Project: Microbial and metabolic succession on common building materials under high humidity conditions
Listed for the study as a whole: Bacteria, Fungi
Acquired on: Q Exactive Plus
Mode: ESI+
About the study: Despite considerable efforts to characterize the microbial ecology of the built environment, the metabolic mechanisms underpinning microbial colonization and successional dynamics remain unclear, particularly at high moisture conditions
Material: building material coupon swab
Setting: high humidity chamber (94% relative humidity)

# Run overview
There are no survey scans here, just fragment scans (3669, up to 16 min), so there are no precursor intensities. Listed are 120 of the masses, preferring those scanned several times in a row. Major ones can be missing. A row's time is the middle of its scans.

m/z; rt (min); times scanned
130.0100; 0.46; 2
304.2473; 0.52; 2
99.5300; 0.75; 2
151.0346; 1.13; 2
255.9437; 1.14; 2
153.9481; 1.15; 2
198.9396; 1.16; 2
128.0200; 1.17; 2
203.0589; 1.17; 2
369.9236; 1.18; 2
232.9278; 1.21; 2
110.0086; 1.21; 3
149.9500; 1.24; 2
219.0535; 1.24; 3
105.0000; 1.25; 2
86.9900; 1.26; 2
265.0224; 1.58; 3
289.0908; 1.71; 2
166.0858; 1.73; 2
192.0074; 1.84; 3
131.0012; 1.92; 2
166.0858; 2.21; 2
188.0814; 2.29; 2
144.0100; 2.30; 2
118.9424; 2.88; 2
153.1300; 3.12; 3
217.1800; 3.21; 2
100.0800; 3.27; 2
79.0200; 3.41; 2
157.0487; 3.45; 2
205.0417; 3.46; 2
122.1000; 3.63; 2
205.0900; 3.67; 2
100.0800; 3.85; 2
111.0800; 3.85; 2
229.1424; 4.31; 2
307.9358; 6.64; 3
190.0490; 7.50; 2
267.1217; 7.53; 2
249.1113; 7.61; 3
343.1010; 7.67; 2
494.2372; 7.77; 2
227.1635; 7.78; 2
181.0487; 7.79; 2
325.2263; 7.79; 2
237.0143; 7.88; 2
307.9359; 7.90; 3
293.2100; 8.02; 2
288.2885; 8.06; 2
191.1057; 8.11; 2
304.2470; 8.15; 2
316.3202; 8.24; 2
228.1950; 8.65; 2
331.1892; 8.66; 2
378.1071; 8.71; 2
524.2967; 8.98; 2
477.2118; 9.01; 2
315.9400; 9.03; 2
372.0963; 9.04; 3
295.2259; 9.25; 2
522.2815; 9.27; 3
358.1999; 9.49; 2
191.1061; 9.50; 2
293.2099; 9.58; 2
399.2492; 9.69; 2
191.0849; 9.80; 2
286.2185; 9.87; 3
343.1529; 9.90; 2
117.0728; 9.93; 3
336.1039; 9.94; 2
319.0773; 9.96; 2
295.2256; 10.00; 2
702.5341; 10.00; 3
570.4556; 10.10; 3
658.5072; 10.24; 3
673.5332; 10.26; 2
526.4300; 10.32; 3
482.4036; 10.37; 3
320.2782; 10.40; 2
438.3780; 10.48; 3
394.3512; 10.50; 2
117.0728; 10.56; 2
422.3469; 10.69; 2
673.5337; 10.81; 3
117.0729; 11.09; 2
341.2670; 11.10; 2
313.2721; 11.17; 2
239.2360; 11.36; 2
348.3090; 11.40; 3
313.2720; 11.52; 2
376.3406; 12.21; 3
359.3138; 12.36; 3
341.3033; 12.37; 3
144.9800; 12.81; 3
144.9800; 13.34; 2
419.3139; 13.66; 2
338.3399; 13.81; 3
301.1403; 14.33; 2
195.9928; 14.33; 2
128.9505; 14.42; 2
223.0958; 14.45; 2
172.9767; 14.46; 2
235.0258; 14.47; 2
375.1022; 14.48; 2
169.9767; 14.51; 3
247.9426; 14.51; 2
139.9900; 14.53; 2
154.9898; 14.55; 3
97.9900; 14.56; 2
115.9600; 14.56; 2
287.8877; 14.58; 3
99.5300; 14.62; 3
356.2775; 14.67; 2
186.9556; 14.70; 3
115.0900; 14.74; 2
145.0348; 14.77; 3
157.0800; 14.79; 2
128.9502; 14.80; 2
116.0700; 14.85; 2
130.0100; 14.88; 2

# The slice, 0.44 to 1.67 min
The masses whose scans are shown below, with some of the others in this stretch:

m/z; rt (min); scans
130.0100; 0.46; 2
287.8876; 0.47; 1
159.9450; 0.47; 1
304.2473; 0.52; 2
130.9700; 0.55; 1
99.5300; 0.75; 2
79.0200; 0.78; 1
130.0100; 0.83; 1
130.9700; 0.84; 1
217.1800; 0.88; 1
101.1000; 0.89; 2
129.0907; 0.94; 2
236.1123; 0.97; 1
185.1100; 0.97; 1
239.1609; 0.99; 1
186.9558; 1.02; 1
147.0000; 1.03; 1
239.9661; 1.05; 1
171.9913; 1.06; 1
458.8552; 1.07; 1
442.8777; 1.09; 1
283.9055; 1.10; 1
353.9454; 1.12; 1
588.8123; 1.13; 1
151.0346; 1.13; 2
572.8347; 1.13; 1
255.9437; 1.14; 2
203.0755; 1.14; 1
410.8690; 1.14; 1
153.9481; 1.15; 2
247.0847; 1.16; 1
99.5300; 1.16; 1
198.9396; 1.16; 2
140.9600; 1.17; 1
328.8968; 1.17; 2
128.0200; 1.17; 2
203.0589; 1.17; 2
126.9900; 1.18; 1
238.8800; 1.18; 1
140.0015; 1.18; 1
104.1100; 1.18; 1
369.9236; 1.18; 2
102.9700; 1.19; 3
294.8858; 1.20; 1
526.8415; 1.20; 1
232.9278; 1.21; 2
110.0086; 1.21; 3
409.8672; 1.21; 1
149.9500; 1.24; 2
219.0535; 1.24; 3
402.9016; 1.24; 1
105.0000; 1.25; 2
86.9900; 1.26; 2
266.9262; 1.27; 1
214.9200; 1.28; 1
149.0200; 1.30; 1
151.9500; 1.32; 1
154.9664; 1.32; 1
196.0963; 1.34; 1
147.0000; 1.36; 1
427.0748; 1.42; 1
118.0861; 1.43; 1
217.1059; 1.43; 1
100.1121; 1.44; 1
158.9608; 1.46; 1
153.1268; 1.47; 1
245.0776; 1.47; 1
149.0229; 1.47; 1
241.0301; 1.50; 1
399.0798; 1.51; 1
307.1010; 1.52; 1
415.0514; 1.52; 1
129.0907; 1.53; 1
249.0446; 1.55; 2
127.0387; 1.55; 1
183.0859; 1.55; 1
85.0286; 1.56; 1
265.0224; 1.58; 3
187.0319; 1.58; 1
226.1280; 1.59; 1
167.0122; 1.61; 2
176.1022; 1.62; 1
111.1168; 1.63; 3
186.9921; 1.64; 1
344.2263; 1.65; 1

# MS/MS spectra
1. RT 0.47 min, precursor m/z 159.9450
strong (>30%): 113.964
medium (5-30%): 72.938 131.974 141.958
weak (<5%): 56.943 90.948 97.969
Likely inorganic or metal-containing ion.

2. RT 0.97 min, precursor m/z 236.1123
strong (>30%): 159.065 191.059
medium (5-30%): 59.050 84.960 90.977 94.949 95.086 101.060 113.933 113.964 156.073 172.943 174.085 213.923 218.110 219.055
Likely triacetin, CC(=O)OCC(COC(C)=O)OC(C)=O or a close isomer (C9H14O6, [M+NH4]+).
Candidates for C9H14O6 [M+NH4]+, with the chance of each: triacetin, CC(=O)OCC(COC(C)=O)OC(C)=O (0.37) | 1,1-diacetyloxypropan-2-yl acetate, CC(=O)OC(C)C(OC(C)=O)OC(C)=O (0.07) | not listed (0.56)
Annotated peaks: 59.050 C3H7O+ | 95.086 C7H11+ | 101.060 C5H9O2+ | 159.065 C7H11O4+ (C2H7NO2 lost)

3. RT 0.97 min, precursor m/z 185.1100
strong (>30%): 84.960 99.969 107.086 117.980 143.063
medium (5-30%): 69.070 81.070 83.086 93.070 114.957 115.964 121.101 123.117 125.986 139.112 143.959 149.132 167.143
Neutral losses: C3H6 to 143.063. Small ions: 149.132 C11H17+, 123.117 C9H15+, 121.101 C9H13+, 107.086 C8H11+, 93.070 C7H9+, 83.086 C6H11+, 81.070 C6H9+, 69.070 C5H9+.

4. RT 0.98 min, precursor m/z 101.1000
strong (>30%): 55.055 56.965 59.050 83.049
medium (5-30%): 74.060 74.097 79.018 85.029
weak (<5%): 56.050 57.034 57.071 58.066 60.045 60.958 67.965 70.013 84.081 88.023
No annotation.

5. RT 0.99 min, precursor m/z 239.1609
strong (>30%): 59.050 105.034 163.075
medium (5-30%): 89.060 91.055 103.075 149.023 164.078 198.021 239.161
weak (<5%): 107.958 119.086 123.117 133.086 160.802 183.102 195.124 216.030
Ion formula probably C12H24NaO3+. This ion alone may not settle the call.

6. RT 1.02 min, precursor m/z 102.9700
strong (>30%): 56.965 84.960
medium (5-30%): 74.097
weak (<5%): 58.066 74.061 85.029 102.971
Likely inorganic or metal-containing ion. This scan alone may not settle the call.

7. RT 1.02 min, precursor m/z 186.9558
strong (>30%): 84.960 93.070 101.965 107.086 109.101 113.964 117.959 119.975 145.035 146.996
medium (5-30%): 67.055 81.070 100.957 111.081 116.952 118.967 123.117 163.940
Likely inorganic or metal-containing ion. This scan alone may not settle the call.

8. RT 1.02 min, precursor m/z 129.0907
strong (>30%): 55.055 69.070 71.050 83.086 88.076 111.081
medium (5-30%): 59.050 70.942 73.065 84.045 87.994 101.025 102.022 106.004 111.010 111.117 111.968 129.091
C7H13O2+; most likely C7H12O2 as [M+H]+. No structure assigned.
Annotated peaks: 55.055 C4H7+ (C3H6O2 lost) | 59.050 C3H7O+ (C4H6O lost) | 69.070 C5H9+ (C2H4O2 lost) | 71.050 C4H7O+ (C3H6O lost) | 73.065 C4H9O+ (C3H4O lost) | 83.086 C6H11+ (CH2O2 lost) | 111.081 C7H11O+ (H2O lost) | 129.091 C7H13O2+ (precursor)

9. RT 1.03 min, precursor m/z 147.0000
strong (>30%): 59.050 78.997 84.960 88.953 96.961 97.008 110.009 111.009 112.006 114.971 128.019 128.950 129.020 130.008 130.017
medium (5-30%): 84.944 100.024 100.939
No confident match or formula.

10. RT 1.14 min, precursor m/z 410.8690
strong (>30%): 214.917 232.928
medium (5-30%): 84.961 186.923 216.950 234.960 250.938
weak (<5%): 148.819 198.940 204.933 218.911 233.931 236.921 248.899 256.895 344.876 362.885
Likely inorganic or metal-containing ion.

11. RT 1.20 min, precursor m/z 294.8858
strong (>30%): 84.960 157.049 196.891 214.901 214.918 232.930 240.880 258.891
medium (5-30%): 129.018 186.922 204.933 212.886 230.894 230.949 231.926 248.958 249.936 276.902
Likely inorganic or metal-containing ion.

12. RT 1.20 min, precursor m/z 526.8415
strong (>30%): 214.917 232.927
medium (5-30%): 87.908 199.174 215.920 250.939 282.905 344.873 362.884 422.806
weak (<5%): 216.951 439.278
Likely inorganic or metal-containing ion.

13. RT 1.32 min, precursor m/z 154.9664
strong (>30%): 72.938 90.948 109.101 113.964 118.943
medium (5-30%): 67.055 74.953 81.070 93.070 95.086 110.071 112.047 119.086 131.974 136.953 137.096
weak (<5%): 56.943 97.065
Probably not a sample metabolite as such: iron adduct ion, FeC4H5NO2+.

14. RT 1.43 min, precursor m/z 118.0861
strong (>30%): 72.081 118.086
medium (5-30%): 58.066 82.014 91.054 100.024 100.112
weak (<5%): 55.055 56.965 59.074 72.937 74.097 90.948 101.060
The ion is C5H12NO2+.

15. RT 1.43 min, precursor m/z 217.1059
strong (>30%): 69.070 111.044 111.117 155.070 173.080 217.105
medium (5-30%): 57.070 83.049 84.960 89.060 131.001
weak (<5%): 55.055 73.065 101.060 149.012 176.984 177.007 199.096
Ranked ion formulas (unconfirmed): C10H17O5+, score 0.86. If right, neutral C10H16O5, [M+H]+. If C10H17O5+: fragments: 173.080 C8H13O4+, 155.070 C8H11O3+, 111.117 C8H15+, 111.044 C6H7O2+, 101.060 C5H9O2+, 89.060 C4H9O2+, 83.049 C5H7O+, 69.070 C5H9+, 57.070 C4H9+.

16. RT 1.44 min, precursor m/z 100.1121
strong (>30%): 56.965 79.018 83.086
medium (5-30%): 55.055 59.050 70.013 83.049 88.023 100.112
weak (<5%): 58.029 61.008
The ion is C6H14N+.

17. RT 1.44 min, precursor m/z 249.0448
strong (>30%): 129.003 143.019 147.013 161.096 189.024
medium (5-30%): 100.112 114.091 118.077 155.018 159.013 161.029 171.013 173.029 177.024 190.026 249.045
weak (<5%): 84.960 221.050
Neutral losses: C2H4O2 to 189.024.

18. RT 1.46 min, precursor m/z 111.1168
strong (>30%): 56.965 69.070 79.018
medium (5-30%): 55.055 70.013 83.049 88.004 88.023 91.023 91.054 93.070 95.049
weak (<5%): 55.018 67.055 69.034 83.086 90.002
Ion formula probably C8H15+. This scan alone may not settle the call. Much of the strong signal is not assigned to this ion.

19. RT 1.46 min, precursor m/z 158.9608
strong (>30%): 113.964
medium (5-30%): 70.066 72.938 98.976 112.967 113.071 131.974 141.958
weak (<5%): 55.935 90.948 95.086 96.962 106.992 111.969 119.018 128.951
Likely inorganic or metal-containing ion.

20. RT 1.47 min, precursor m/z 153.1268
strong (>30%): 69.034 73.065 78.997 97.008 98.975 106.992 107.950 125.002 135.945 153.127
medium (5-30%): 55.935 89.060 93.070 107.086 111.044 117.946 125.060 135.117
C10H17O+; most likely C10H16O as [M+H]+. No structure assigned. Much of the strong signal is not assigned to this ion.

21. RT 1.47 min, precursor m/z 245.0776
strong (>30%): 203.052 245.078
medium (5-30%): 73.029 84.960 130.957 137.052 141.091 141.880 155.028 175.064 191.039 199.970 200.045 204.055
The ion is C12H14NaO4+. This ion alone may not settle the call. Much of the strong signal is not assigned to this ion.

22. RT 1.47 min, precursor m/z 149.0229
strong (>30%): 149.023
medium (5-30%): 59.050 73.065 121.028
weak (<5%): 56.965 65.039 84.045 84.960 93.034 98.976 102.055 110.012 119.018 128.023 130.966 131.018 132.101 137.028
Ion formula probably C8H5O3+. This scan alone may not settle the call.

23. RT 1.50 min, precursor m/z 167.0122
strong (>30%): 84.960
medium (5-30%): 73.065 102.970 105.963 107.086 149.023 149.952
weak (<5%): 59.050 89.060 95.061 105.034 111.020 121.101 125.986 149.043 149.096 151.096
Likely inorganic or metal-containing ion. This scan alone may not settle the call.

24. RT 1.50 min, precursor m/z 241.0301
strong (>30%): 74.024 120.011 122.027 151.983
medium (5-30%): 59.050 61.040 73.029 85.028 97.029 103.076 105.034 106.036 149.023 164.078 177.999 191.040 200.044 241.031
Likely Cystine, NC(CSSCC(N)C(=O)O)C(=O)O (C6H12N2O4S2, [M+H]+). Likely class: Carboxylic acids and derivatives.
Candidates for C6H12N2O4S2 [M+H]+, with the chance of each: Cystine, NC(CSSCC(N)C(=O)O)C(=O)O (0.86) | not listed (0.14)
Annotated peaks: 59.050 C3H7O+ | 73.029 C3H5O2+ | 74.024 C2H4NO2+ | 85.028 C4H5O2+ | 97.029 C5H5O2+ | 103.076 C5H11O2+ | 120.011 C3H6NO2S+ | 122.027 C3H8NO2S+ | 151.983 C3H6NO2S2+ (C3H7NO2 lost) | 177.999 C5H8NO2S2+ (CH5NO2 lost) | 241.031 C6H13N2O4S2+ (precursor)

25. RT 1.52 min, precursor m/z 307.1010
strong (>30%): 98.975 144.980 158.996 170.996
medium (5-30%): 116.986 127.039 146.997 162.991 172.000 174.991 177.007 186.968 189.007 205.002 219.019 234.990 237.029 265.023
Likely metal adduct ion.

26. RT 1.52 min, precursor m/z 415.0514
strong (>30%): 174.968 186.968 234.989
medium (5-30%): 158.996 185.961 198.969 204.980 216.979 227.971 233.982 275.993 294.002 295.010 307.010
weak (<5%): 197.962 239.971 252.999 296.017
Likely inorganic or metal-containing ion.

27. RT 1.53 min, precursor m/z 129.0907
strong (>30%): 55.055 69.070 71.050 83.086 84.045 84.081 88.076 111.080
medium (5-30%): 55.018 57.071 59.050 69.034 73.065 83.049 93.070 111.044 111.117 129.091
Neutral losses: H2O to 111.080, CH2O2 to 83.086, C2H6O to 83.049, C2H4O2 to 69.070. Small ions: 111.080 C7H11O+, 88.076 C4H10NO+, 84.081 C5H10N+, 84.045 C4H6NO+, 83.086 C6H11+, 83.049 C5H7O+, 73.065 C4H9O+, 71.050 C4H7O+, 69.070 C5H9+, 69.034 C4H5O+, 59.050 C3H7O+, 57.071 C4H9+, 55.055 C4H7+, 55.018 C3H3O+. Commonly read as 84.081 (lysine or pipecolate immonium), 84.045 (glutamate or glutamine fragment), though other structures fit.

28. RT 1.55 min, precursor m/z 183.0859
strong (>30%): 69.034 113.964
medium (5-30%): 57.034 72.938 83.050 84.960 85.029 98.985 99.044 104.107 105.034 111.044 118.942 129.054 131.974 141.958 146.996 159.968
The ion is C6H15O6+. Much of the strong signal is not assigned to this ion.

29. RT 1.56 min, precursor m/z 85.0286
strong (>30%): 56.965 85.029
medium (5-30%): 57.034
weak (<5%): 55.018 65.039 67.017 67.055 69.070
Ion formula probably C4H5O2+. Possibly formed in the source.

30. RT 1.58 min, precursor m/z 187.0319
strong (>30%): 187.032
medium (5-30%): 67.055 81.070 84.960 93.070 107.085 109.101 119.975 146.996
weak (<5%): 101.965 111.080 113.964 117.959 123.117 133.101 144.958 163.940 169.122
Unknown.

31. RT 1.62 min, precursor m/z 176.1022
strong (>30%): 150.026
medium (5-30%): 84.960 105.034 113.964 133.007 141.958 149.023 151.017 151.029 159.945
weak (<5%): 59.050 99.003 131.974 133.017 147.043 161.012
The ion is C6H14N3O3+. This scan alone may not settle the call. Much of the strong signal is not assigned to this ion.

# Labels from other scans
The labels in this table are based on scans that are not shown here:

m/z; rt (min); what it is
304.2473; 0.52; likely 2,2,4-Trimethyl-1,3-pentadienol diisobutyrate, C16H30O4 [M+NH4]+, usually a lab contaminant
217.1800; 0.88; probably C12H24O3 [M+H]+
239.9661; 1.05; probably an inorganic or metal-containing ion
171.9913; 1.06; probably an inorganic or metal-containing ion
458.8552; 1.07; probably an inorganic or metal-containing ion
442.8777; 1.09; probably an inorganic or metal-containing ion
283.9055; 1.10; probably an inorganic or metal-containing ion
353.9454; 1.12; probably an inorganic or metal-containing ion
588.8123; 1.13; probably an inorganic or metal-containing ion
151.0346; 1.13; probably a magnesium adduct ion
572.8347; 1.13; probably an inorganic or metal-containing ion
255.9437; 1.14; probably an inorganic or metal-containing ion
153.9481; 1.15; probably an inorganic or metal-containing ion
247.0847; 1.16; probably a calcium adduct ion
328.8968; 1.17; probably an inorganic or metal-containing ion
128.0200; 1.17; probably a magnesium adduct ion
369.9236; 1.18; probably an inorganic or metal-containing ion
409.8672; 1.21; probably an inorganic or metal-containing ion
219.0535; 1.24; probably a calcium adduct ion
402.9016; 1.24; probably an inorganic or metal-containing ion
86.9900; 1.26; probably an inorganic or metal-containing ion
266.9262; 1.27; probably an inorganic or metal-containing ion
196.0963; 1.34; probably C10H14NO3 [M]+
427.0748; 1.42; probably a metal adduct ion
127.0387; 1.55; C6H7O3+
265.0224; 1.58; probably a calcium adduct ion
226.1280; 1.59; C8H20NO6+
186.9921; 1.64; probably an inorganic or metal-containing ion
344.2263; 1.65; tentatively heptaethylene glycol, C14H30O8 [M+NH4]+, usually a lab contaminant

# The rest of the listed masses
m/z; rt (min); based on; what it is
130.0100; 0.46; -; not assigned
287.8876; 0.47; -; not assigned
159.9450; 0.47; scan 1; probably an inorganic or metal-containing ion
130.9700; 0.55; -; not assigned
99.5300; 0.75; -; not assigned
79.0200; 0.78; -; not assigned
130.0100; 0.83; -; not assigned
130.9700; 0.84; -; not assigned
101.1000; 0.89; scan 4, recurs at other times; not assigned (perhaps background, or a peak's tail)
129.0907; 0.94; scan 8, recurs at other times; probably C7H12O2 [M+H]+ (perhaps background, or a peak's tail)
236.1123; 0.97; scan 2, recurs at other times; likely triacetin or an isomer, C9H14O6 [M+NH4]+ (perhaps background, or a peak's tail)
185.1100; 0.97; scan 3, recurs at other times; not assigned (perhaps background, or a peak's tail)
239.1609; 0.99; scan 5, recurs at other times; tentatively C12H24NaO3+ (perhaps background, or a peak's tail)
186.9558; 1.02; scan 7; probably an inorganic or metal-containing ion
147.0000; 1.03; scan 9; not assigned
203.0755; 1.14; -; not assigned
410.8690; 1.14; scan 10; probably an inorganic or metal-containing ion
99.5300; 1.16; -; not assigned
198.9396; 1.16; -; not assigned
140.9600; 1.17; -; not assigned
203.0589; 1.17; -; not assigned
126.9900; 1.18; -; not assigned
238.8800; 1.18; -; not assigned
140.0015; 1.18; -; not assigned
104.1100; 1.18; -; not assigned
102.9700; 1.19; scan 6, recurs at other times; probably an inorganic or metal-containing ion (perhaps background, or a peak's tail)
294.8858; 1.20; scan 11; probably an inorganic or metal-containing ion
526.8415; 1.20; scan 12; probably an inorganic or metal-containing ion
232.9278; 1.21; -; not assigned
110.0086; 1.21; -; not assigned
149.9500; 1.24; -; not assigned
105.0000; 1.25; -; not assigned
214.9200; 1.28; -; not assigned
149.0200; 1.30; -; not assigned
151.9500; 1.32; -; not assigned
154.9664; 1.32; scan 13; probably an iron adduct ion
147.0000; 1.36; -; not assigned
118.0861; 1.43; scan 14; probably C5H12NO2+
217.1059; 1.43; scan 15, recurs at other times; not assigned (perhaps background, or a peak's tail)
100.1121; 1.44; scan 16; probably C6H14N+
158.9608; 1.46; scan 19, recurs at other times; probably an inorganic or metal-containing ion (perhaps background, or a peak's tail)
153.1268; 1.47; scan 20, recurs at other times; probably C10H16O [M+H]+ (the spectrum may be mixed) (perhaps background, or a peak's tail)
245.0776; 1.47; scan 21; probably C12H14NaO4+ (the spectrum may be mixed)
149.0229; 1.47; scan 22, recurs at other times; tentatively C8H5O3+ (perhaps background, or a peak's tail)
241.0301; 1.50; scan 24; likely Cystine, C6H12N2O4S2 [M+H]+
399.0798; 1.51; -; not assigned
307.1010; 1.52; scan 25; probably a metal adduct ion
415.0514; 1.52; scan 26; probably an inorganic or metal-containing ion
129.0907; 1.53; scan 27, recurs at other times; not assigned (perhaps background, or a peak's tail)
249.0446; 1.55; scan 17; not assigned
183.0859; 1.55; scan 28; probably C6H15O6+ (the spectrum may be mixed)
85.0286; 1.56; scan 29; tentatively C4H5O2+
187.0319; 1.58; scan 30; not assigned
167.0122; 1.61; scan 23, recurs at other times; probably an inorganic or metal-containing ion (perhaps background, or a peak's tail)
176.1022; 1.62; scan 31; probably C6H14N3O3+ (the spectrum may be mixed)
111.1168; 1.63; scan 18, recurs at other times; tentatively C8H15+ (the spectrum may be mixed) (perhaps background, or a peak's tail)